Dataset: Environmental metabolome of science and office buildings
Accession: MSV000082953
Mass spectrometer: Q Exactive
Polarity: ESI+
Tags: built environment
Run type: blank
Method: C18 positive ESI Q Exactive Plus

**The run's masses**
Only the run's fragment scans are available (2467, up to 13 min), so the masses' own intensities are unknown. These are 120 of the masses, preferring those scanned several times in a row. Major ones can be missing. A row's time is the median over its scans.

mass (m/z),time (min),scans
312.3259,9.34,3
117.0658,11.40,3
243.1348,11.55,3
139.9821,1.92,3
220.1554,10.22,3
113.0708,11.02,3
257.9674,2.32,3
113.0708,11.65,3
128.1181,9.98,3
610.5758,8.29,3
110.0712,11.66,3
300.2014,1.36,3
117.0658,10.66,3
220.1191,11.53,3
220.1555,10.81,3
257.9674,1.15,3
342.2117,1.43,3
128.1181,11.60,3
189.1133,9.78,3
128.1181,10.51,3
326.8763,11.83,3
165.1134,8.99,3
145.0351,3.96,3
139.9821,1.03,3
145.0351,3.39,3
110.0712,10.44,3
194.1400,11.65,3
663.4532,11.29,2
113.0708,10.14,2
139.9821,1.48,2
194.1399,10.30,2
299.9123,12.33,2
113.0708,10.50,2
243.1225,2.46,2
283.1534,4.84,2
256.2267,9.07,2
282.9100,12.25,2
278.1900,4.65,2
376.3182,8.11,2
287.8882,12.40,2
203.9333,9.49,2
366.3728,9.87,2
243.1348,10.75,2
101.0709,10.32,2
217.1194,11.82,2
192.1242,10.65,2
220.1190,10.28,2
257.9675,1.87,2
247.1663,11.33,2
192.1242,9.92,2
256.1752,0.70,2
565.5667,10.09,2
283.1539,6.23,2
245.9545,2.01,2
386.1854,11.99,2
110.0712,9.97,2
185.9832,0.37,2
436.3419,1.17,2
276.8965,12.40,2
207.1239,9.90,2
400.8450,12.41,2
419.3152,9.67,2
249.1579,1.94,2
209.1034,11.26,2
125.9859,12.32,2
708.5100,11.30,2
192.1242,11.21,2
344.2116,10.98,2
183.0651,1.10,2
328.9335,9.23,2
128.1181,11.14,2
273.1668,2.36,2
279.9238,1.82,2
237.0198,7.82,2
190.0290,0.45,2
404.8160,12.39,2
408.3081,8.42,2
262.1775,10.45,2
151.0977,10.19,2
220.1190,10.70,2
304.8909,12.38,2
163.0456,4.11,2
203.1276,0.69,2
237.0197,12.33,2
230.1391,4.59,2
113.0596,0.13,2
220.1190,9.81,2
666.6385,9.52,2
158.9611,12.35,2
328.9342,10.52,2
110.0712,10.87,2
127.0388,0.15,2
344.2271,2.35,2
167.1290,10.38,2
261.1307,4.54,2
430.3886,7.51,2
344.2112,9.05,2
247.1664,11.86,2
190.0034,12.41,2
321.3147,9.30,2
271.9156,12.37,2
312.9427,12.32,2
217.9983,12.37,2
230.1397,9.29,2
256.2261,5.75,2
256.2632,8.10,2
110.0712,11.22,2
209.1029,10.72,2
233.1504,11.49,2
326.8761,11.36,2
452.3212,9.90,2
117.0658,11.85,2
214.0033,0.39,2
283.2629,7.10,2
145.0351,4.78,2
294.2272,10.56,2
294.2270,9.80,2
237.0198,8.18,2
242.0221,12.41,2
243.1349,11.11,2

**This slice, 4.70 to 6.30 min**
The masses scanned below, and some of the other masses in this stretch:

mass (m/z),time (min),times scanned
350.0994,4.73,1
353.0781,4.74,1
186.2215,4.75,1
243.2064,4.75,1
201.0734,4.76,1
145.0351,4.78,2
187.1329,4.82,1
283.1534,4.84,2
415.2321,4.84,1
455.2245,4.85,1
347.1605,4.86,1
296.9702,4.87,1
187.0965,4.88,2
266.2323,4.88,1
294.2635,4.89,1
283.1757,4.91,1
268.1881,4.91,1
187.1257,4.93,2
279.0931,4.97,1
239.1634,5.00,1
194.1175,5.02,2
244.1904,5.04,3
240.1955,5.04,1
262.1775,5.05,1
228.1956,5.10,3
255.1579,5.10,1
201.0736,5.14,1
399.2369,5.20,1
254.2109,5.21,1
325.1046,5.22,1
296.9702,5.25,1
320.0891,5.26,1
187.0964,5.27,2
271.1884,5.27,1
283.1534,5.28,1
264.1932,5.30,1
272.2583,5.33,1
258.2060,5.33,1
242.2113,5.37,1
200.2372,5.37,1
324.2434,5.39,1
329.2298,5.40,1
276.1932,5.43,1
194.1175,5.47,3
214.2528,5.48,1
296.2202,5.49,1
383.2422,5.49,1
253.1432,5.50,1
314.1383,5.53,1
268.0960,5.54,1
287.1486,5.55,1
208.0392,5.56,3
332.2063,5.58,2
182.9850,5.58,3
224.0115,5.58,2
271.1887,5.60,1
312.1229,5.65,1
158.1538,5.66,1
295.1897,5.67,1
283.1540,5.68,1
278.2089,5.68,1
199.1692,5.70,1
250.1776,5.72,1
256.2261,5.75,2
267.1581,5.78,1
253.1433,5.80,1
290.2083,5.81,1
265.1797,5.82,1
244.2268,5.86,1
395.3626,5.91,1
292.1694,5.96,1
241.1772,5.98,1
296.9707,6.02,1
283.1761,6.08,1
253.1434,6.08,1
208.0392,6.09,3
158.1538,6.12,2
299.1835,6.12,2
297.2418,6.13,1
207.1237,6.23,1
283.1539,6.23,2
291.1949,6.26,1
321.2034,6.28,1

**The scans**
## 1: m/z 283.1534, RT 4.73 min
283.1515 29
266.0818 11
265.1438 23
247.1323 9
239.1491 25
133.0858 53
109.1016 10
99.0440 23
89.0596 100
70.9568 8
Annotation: Likely formula C15H22O5 ([M+H]+, ion C15H23O5+). This scan alone may not settle the call.
Peak formulas, by exact mass:
m/z 89.0596 C4H9O2+ (C11H14O3 lost)
m/z 99.0440 C5H7O2+ (C10H16O3 lost)
m/z 109.1016 C8H13+ (C7H10O5 lost)
m/z 133.0858 C6H13O3+ (C9H10O2 lost)
m/z 247.1323 C15H19O3+ (2 H2O lost)
m/z 265.1438 C15H21O4+ (H2O lost)
m/z 283.1515 precursor

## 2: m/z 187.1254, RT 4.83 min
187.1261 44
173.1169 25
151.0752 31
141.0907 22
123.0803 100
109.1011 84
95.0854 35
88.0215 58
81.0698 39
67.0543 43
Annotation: Best ion formula, uncertain: C9H19N2S+.
Peak formulas, by exact mass:
m/z 67.0543 C5H7+ (C4H12N2S lost)
m/z 81.0698 C6H9+ (C3H10N2S lost)
m/z 88.0215 C3H6NS+ (C6H13N lost)
m/z 95.0854 C7H11+ (C2H8N2S lost)
m/z 109.1011 C8H13+ (CH6N2S lost)
m/z 187.1261 precursor
Possible structures for C9H18N2S [M+H]+ (probability):
3-cyclohexyl-1,1-dimethylthiourea, CN(C)C(=S)NC1CCCCC1: 0.37
other: 0.63

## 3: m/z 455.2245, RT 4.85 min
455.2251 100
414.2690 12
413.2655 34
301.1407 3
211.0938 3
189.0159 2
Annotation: Best ion formula, uncertain: C21H36NaO9+. This scan alone may not settle the call.

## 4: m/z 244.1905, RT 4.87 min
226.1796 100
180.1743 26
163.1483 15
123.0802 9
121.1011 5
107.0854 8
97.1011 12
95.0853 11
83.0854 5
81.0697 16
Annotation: Likely formula C13H25NO3 ([M+H]+, ion C13H26NO3+).
Peak formulas, by exact mass:
m/z 81.0697 C6H9+ (C7H17NO3 lost)
m/z 83.0854 C6H11+ (C7H15NO3 lost)
m/z 95.0853 C7H11+ (C6H15NO3 lost)
m/z 97.1011 C7H13+ (C6H13NO3 lost)
m/z 107.0854 C8H11+
m/z 121.1011 C9H13+
m/z 123.0802 C8H11O+
m/z 163.1483 C12H19+
m/z 180.1743 C12H22N+ (CH2O2 + H2O lost)
m/z 226.1796 C13H24NO2+ (H2O lost)
Possible structures for C13H25NO3 [M+H]+ (probability):
13-amino-13-oxotridecanoic acid, NC(=O)CCCCCCCCCCCC(=O)O (in silico): 0.21
other: 0.79

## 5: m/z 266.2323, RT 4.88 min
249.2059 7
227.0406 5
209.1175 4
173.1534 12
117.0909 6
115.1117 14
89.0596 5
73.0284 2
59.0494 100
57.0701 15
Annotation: Tentatively Tri(propylene glycol) butyl ether, CCCCOCC(C)OCC(C)OCC(C)O or a related isomer (C13H28O4, [M+NH4]+).
Peak formulas, by exact mass:
m/z 57.0701 C4H9+
m/z 59.0494 C3H7O+
m/z 89.0596 C4H9O2+
m/z 115.1117 C7H15O+
m/z 117.0909 C6H13O2+
m/z 173.1534 C10H21O2+
m/z 249.2059 C13H29O4+ (NH3 lost)
Possible structures for C13H28O4 [M+NH4]+ (probability):
Tri(propylene glycol) butyl ether, CCCCOCC(C)OCC(C)OCC(C)O: 0.37
3-[3-(3-butoxypropoxy)propoxy]propan-1-ol, CCCCOCCCOCCCOCCCO: 0.14
other: 0.49

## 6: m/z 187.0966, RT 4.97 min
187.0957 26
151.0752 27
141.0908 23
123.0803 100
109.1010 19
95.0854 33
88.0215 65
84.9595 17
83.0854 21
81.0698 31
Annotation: Likely formula C9H14O4 ([M+H]+, ion C9H15O4+).
Peak formulas, by exact mass:
m/z 81.0698 C6H9+ (C3H6O4 lost)
m/z 83.0854 C6H11+ (C3H4O4 lost)
m/z 95.0854 C7H11+ (C2H4O4 lost)
m/z 109.1010 C8H13+ (CH2O4 lost)
m/z 123.0803 C8H11O+ (CH2O2 + H2O lost)
m/z 141.0908 C8H13O2+ (CH2O2 lost)
m/z 151.0752 C9H11O2+ (2 H2O lost)
m/z 187.0957 precursor

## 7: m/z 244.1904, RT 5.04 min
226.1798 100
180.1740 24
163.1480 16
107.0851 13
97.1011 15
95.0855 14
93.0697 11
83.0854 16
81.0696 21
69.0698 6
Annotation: Likely formula C13H25NO3 ([M+H]+, ion C13H26NO3+).
Peak formulas, by exact mass:
m/z 69.0698 C5H9+ (C8H17NO3 lost)
m/z 81.0696 C6H9+ (C7H17NO3 lost)
m/z 83.0854 C6H11+ (C7H15NO3 lost)
m/z 93.0697 C7H9+
m/z 95.0855 C7H11+ (C6H15NO3 lost)
m/z 97.1011 C7H13+ (C6H13NO3 lost)
m/z 107.0851 C8H11+
m/z 163.1480 C12H19+
m/z 180.1740 C12H22N+ (CH2O2 + H2O lost)
m/z 226.1798 C13H24NO2+ (H2O lost)
Possible structures for C13H25NO3 [M+H]+ (probability):
13-amino-13-oxotridecanoic acid, NC(=O)CCCCCCCCCCCC(=O)O (in silico): 0.21
other: 0.79

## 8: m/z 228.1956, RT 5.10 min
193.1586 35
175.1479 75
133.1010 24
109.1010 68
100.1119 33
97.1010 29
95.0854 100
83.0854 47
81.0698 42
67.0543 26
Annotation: Composition C13H26NO2+; not identified further.
Peak formulas, by exact mass:
m/z 67.0543 C5H7+ (C8H19NO2 lost)
m/z 81.0698 C6H9+ (C7H17NO2 lost)
m/z 83.0854 C6H11+ (C7H15NO2 lost)
m/z 95.0854 C7H11+ (C6H15NO2 lost)
m/z 97.1010 C7H13+ (C6H13NO2 lost)
m/z 100.1119 C6H14N+ (C7H12O2 lost)
m/z 109.1010 C8H13+ (C5H13NO2 lost)
m/z 133.1010 C10H13+
m/z 175.1479 C13H19+ (2 H2O + NH3 lost)
m/z 193.1586 C13H21O+ (H2O + NH3 lost)

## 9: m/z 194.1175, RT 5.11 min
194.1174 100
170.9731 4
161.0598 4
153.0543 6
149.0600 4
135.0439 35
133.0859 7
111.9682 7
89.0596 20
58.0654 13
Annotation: Composition C11H16NO2+; not identified further.
Peak formulas, by exact mass:
m/z 58.0654 C3H8N+ (C8H8O2 lost)
m/z 135.0439 C8H7O2+ (C3H9N lost)
m/z 149.0600 C9H9O2+ (C2H7N lost)
m/z 194.1174 precursor
Possible structures for C11H16NO2 [M]+ (probability):
(4-carboxyphenyl)methyl-trimethylazanium, C[N+](C)(C)Cc1ccc(C(=O)O)cc1: 0.15
other: 0.85

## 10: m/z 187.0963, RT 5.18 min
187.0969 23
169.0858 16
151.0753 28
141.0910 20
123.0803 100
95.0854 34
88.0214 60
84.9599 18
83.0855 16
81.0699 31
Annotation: Likely formula C9H14O4 ([M+H]+, ion C9H15O4+).
Peak formulas, by exact mass:
m/z 81.0699 C6H9+ (C3H6O4 lost)
m/z 83.0855 C6H11+ (C3H4O4 lost)
m/z 95.0854 C7H11+ (C2H4O4 lost)
m/z 123.0803 C8H11O+ (CH2O2 + H2O lost)
m/z 141.0910 C8H13O2+ (CH2O2 lost)
m/z 151.0753 C9H11O2+ (2 H2O lost)
m/z 169.0858 C9H13O3+ (H2O lost)
m/z 187.0969 precursor

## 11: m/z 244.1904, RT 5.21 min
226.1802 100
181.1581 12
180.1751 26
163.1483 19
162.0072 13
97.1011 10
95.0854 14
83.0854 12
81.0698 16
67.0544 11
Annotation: Likely formula C13H25NO3 ([M+H]+, ion C13H26NO3+).
Peak formulas, by exact mass:
m/z 67.0544 C5H7+ (C8H19NO3 lost)
m/z 81.0698 C6H9+ (C7H17NO3 lost)
m/z 83.0854 C6H11+ (C7H15NO3 lost)
m/z 95.0854 C7H11+ (C6H15NO3 lost)
m/z 97.1011 C7H13+ (C6H13NO3 lost)
m/z 163.1483 C12H19+
m/z 180.1751 C12H22N+ (CH2O2 + H2O lost)
m/z 181.1581 C12H21O+ (CH5NO2 lost)
m/z 226.1802 C13H24NO2+ (H2O lost)
Possible structures for C13H25NO3 [M+H]+ (probability):
13-amino-13-oxotridecanoic acid, NC(=O)CCCCCCCCCCCC(=O)O (in silico): 0.21
other: 0.79

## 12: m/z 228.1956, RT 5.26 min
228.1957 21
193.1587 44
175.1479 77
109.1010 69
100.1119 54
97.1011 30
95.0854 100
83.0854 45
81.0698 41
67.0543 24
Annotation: Composition C13H26NO2+; not identified further.
Peak formulas, by exact mass:
m/z 67.0543 C5H7+ (C8H19NO2 lost)
m/z 81.0698 C6H9+ (C7H17NO2 lost)
m/z 83.0854 C6H11+ (C7H15NO2 lost)
m/z 95.0854 C7H11+ (C6H15NO2 lost)
m/z 97.1011 C7H13+ (C6H13NO2 lost)
m/z 100.1119 C6H14N+ (C7H12O2 lost)
m/z 109.1010 C8H13+ (C5H13NO2 lost)
m/z 175.1479 C13H19+ (2 H2O + NH3 lost)
m/z 193.1587 C13H21O+ (H2O + NH3 lost)
m/z 228.1957 precursor

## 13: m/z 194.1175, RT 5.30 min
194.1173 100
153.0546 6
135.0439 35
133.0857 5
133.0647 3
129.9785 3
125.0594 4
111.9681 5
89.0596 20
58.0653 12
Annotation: Composition C11H16NO2+; not identified further.
Peak formulas, by exact mass:
m/z 58.0653 C3H8N+ (C8H8O2 lost)
m/z 125.0594 C7H9O2+ (C4H7N lost)
m/z 133.0647 C9H9O+ (C2H7NO lost)
m/z 135.0439 C8H7O2+ (C3H9N lost)
m/z 194.1173 precursor
Possible structures for C11H16NO2 [M]+ (probability):
(4-carboxyphenyl)methyl-trimethylazanium, C[N+](C)(C)Cc1ccc(C(=O)O)cc1: 0.15
other: 0.85

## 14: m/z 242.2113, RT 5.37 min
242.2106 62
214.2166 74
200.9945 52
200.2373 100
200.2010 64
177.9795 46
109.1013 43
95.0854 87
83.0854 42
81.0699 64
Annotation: Composition C14H28NO2+; not identified further.
Peak formulas, by exact mass:
m/z 81.0699 C6H9+ (C8H19NO2 lost)
m/z 83.0854 C6H11+ (C8H17NO2 lost)
m/z 95.0854 C7H11+ (C7H17NO2 lost)
m/z 109.1013 C8H13+ (C6H15NO2 lost)
m/z 200.2010 C12H26NO+ (C2H2O lost)
m/z 214.2166 C13H28NO+ (CO lost)
m/z 242.2106 precursor

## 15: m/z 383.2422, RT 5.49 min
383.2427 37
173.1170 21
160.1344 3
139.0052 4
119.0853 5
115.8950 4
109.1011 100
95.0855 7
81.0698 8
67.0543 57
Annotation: Best ion formula, uncertain: C21H35O6+. This ion alone may not settle the call.
Peak formulas, by exact mass:
m/z 67.0543 C5H7+
m/z 81.0698 C6H9+
m/z 95.0855 C7H11+
m/z 109.1011 C8H13+
m/z 119.0853 C9H11+
m/z 173.1170 C9H17O3+
m/z 383.2427 precursor

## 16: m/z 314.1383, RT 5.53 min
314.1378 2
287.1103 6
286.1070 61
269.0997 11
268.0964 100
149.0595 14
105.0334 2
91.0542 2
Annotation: [M+H]+ of C18H19NO4, probably Coumarin 314, CCOC(=O)c1cc2cc3c4c(c2oc1=O)CCCN4CCC3.
Peak formulas, by exact mass:
m/z 149.0595 C9H9O2+ (C9H11NO2 lost)
m/z 268.0964 C16H14NO3+ (C2H6O lost)
m/z 286.1070 C16H16NO4+ (C2H4 lost)
m/z 314.1378 precursor
Possible structures for C18H19NO4 [M+H]+ (probability):
Coumarin 314, CCOC(=O)c1cc2cc3c4c(c2oc1=O)CCCN4CCC3: 0.79
other: 0.21

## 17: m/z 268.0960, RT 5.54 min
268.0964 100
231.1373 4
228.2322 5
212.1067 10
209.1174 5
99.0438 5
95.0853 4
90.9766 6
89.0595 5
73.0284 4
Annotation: Best ion formula, uncertain: C16H14NO3+. This scan alone may not settle the call.

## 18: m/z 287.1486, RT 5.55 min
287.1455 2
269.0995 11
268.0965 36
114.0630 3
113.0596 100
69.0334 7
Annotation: Tentatively C=C(C)C(=O)OCCOCCOCCOC(=O)C(=C)C (C14H22O6, [M+H]+).
Peak formulas, by exact mass:
m/z 69.0334 C4H5O+
m/z 113.0596 C6H9O2+ (C8H14O4 lost)
m/z 287.1455 precursor
Possible structures for C14H22O6 [M+H]+ (probability):
C=C(C)C(=O)OCCOCCOCCOC(=O)C(=C)C: 0.53
other: 0.47

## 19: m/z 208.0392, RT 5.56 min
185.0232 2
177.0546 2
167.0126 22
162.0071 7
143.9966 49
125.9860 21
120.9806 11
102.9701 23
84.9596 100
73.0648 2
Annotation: Likely calcium adduct ion: CaC7H10N3O2+.

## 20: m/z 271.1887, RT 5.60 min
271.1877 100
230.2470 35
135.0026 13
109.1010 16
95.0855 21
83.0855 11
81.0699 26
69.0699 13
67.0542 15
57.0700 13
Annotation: By mass alone: 109.1010 C8H13+, 95.0855 C7H11+, 83.0855 C6H11+, 81.0699 C6H9+, 69.0699 C5H9+, 67.0542 C5H7+, 57.0700 C4H9+.

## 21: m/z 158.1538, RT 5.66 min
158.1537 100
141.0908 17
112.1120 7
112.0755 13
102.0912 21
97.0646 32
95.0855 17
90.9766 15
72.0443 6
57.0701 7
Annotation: Likely formula C9H19NO ([M+H]+, ion C9H20NO+).

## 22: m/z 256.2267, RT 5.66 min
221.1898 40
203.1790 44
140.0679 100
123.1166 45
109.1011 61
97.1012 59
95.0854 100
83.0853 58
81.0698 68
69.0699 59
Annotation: Likely formula C15H26O2 ([M+NH4]+, ion C15H30NO2+).
Peak formulas, by exact mass:
m/z 69.0699 C5H9+ (C10H21NO2 lost)
m/z 81.0698 C6H9+ (C9H21NO2 lost)
m/z 83.0853 C6H11+ (C9H19NO2 lost)
m/z 95.0854 C7H11+ (C8H19NO2 lost)
m/z 97.1012 C7H13+ (C8H17NO2 lost)
m/z 109.1011 C8H13+ (C7H17NO2 lost)
m/z 123.1166 C9H15+ (C6H15NO2 lost)
m/z 203.1790 C15H23+ (2 H2O + NH3 lost)
m/z 221.1898 C15H25O+ (H2O + NH3 lost)

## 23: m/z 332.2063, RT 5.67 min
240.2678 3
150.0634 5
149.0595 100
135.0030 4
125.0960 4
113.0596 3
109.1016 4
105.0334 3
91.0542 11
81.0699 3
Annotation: Best ion formula, uncertain: C16H30NO6+. This spectrum alone may not be enough to confirm it.
Peak formulas, by exact mass:
m/z 91.0542 C7H7+
m/z 149.0595 C9H9O2+

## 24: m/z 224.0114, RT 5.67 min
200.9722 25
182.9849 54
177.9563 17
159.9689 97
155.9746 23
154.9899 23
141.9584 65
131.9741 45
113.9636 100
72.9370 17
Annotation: Likely inorganic or metal-containing ion.

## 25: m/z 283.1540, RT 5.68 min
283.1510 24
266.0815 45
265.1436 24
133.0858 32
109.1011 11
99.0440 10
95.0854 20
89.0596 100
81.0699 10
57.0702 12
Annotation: Likely formula C15H22O5 ([M+H]+, ion C15H23O5+).
Peak formulas, by exact mass:
m/z 57.0702 C4H9+
m/z 81.0699 C6H9+
m/z 89.0596 C4H9O2+ (C11H14O3 lost)
m/z 95.0854 C7H11+ (C8H12O5 lost)
m/z 99.0440 C5H7O2+ (C10H16O3 lost)
m/z 109.1011 C8H13+ (C7H10O5 lost)
m/z 133.0858 C6H13O3+ (C9H10O2 lost)
m/z 265.1436 C15H21O4+ (H2O lost)
m/z 283.1510 precursor

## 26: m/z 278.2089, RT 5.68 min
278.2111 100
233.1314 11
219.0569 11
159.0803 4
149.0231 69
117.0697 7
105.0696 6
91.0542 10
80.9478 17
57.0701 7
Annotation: By mass alone: 57.0701 C4H9+.

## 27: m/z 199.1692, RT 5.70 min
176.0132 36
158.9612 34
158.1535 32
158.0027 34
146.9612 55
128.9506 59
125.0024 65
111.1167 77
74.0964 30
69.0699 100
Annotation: Tentatively Citronellyl acetate, CC(=O)OCCC(C)CCC=C(C)C (C12H22O2, [M+H]+). Some main peaks are unassigned, so the spectrum may be mixed.

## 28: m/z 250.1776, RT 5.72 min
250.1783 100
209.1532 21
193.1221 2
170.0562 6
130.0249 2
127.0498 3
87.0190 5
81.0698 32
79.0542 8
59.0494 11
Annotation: Tentatively 13-aminotridec-8-enoic acid, NCCCCC=CCCCCCCC(=O)O or a related isomer (C13H25NO2, [M+Na]+). Likely class: Fatty Acyls. This ion alone may not settle the call.
Peak formulas, by exact mass:
m/z 59.0494 C3H7O+ (C10H18NNaO lost)
m/z 79.0542 C6H7+
m/z 81.0698 C6H9+ (C7H16NNaO2 lost)
m/z 209.1532 C13H21O2+
m/z 250.1783 precursor

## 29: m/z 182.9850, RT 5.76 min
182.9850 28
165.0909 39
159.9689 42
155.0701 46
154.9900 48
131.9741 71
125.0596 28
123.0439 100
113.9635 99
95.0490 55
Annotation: Likely iron adduct ion: FeC5H7N2O2+. This scan alone may not settle the call.

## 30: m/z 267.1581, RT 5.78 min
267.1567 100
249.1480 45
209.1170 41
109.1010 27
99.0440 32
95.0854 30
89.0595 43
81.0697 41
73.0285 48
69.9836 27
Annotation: Precursor loses H2O to 249.1480. Tentative formulas, best first: C15H23O4+, score 0.89. Under C15H23O4+: assigned ions: 249.1480 C15H21O3+, 209.1170 C12H17O3+, 109.1010 C8H13+, 99.0440 C5H7O2+, 95.0854 C7H11+, 81.0697 C6H9+, 73.0285 C3H5O2+.

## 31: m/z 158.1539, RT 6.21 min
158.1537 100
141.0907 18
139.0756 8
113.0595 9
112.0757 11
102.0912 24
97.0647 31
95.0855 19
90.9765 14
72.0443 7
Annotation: Likely formula C9H19NO ([M+H]+, ion C9H20NO+).

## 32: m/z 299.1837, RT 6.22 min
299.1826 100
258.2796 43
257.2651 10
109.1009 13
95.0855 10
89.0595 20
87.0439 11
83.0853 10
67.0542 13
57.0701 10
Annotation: By mass alone: 109.1009 C8H13+, 95.0855 C7H11+, 89.0595 C4H9O2+, 87.0439 C4H7O2+, 83.0853 C6H11+, 67.0542 C5H7+, 57.0701 C4H9+. Commonly read as 89.0595 (polyethylene glycol unit), though other structures fit.

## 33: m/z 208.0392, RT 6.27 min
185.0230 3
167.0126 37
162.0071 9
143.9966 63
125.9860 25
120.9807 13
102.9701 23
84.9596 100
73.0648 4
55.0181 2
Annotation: Likely calcium adduct ion: CaC7H10N3O2+. This scan alone may not settle the call.

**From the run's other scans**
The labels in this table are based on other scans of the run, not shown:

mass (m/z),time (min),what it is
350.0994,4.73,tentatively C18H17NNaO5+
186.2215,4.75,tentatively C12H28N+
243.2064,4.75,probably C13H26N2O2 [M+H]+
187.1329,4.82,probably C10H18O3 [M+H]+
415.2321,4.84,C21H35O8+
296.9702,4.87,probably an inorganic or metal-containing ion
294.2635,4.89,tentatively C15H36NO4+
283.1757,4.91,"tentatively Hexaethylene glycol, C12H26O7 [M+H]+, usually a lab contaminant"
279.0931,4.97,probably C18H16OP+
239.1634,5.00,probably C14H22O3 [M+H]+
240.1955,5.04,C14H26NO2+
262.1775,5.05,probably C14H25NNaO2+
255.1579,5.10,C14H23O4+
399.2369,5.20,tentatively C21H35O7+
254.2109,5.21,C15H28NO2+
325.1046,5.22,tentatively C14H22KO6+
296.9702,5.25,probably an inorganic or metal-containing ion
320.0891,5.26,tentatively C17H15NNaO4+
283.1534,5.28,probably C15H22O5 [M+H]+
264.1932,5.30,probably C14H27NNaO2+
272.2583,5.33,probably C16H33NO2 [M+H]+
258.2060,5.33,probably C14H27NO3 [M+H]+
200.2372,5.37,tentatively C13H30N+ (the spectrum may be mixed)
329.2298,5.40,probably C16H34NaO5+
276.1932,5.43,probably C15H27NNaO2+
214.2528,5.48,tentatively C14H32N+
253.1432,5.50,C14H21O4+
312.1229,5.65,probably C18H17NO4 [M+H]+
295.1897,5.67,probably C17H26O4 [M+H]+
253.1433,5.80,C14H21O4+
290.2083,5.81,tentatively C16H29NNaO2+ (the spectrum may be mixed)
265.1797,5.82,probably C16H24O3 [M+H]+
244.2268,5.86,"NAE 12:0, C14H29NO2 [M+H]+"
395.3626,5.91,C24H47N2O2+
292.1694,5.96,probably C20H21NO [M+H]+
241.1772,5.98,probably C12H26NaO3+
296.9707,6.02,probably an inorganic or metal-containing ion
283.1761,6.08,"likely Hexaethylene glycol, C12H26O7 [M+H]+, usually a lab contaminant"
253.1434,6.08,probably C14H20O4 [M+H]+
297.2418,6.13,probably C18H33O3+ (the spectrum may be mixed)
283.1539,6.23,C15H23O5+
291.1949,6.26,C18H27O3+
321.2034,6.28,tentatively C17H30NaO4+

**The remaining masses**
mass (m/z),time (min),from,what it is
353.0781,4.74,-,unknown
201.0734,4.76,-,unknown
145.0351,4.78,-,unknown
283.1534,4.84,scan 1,probably C15H22O5 [M+H]+
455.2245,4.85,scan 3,tentatively C21H36NaO9+
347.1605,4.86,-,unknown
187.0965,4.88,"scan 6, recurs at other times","probably C9H14O4 [M+H]+ (perhaps background, or a peak's tail)"
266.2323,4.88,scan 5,"tentatively Tri(propylene glycol) butyl ether or an isomer, C13H28O4 [M+NH4]+, usually a lab contaminant"
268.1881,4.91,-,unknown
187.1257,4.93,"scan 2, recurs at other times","tentatively C9H19N2S+ (perhaps background, or a peak's tail)"
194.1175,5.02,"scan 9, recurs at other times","C11H16NO2+ (perhaps background, or a peak's tail)"
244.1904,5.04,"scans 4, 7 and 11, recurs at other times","probably C13H25NO3 [M+H]+ (perhaps background, or a peak's tail)"
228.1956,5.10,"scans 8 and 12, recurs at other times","C13H26NO2+ (perhaps background, or a peak's tail)"
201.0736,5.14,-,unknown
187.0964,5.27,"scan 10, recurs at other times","probably C9H14O4 [M+H]+ (perhaps background, or a peak's tail)"
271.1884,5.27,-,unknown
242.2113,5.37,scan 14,C14H28NO2+
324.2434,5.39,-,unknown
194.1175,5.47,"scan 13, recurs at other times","C11H16NO2+ (perhaps background, or a peak's tail)"
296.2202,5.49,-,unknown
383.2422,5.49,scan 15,tentatively C21H35O6+
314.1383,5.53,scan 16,"likely Coumarin 314, C18H19NO4 [M+H]+, usually a lab contaminant"
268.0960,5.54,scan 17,tentatively C16H14NO3+
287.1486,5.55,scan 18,"tentatively C=C(C)C(=O)OCCOCCOCCOC(=O)C(=C)C, C14H22O6 [M+H]+, usually a lab contaminant"
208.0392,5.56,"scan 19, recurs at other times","probably a calcium adduct ion (perhaps background, or a peak's tail)"
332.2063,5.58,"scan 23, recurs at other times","tentatively C16H30NO6+ (perhaps background, or a peak's tail)"
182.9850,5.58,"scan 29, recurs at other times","probably an iron adduct ion (perhaps background, or a peak's tail)"
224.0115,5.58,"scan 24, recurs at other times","probably an inorganic or metal-containing ion (perhaps background, or a peak's tail)"
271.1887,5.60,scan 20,unknown
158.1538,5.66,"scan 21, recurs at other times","probably C9H19NO [M+H]+ (perhaps background, or a peak's tail)"
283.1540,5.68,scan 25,probably C15H22O5 [M+H]+
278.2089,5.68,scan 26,unknown
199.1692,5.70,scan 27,"tentatively Citronellyl acetate, C12H22O2 [M+H]+ (the spectrum may be mixed)"
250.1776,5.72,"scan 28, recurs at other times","tentatively 13-aminotridec-8-enoic acid or an isomer, C13H25NO2 [M+Na]+ (perhaps background, or a peak's tail)"
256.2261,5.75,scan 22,probably C15H26O2 [M+NH4]+
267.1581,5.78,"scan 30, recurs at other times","unknown (perhaps background, or a peak's tail)"
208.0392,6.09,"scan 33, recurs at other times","probably a calcium adduct ion (perhaps background, or a peak's tail)"
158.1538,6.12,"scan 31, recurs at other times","probably C9H19NO [M+H]+ (perhaps background, or a peak's tail)"
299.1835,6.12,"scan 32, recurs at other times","unknown (perhaps background, or a peak's tail)"
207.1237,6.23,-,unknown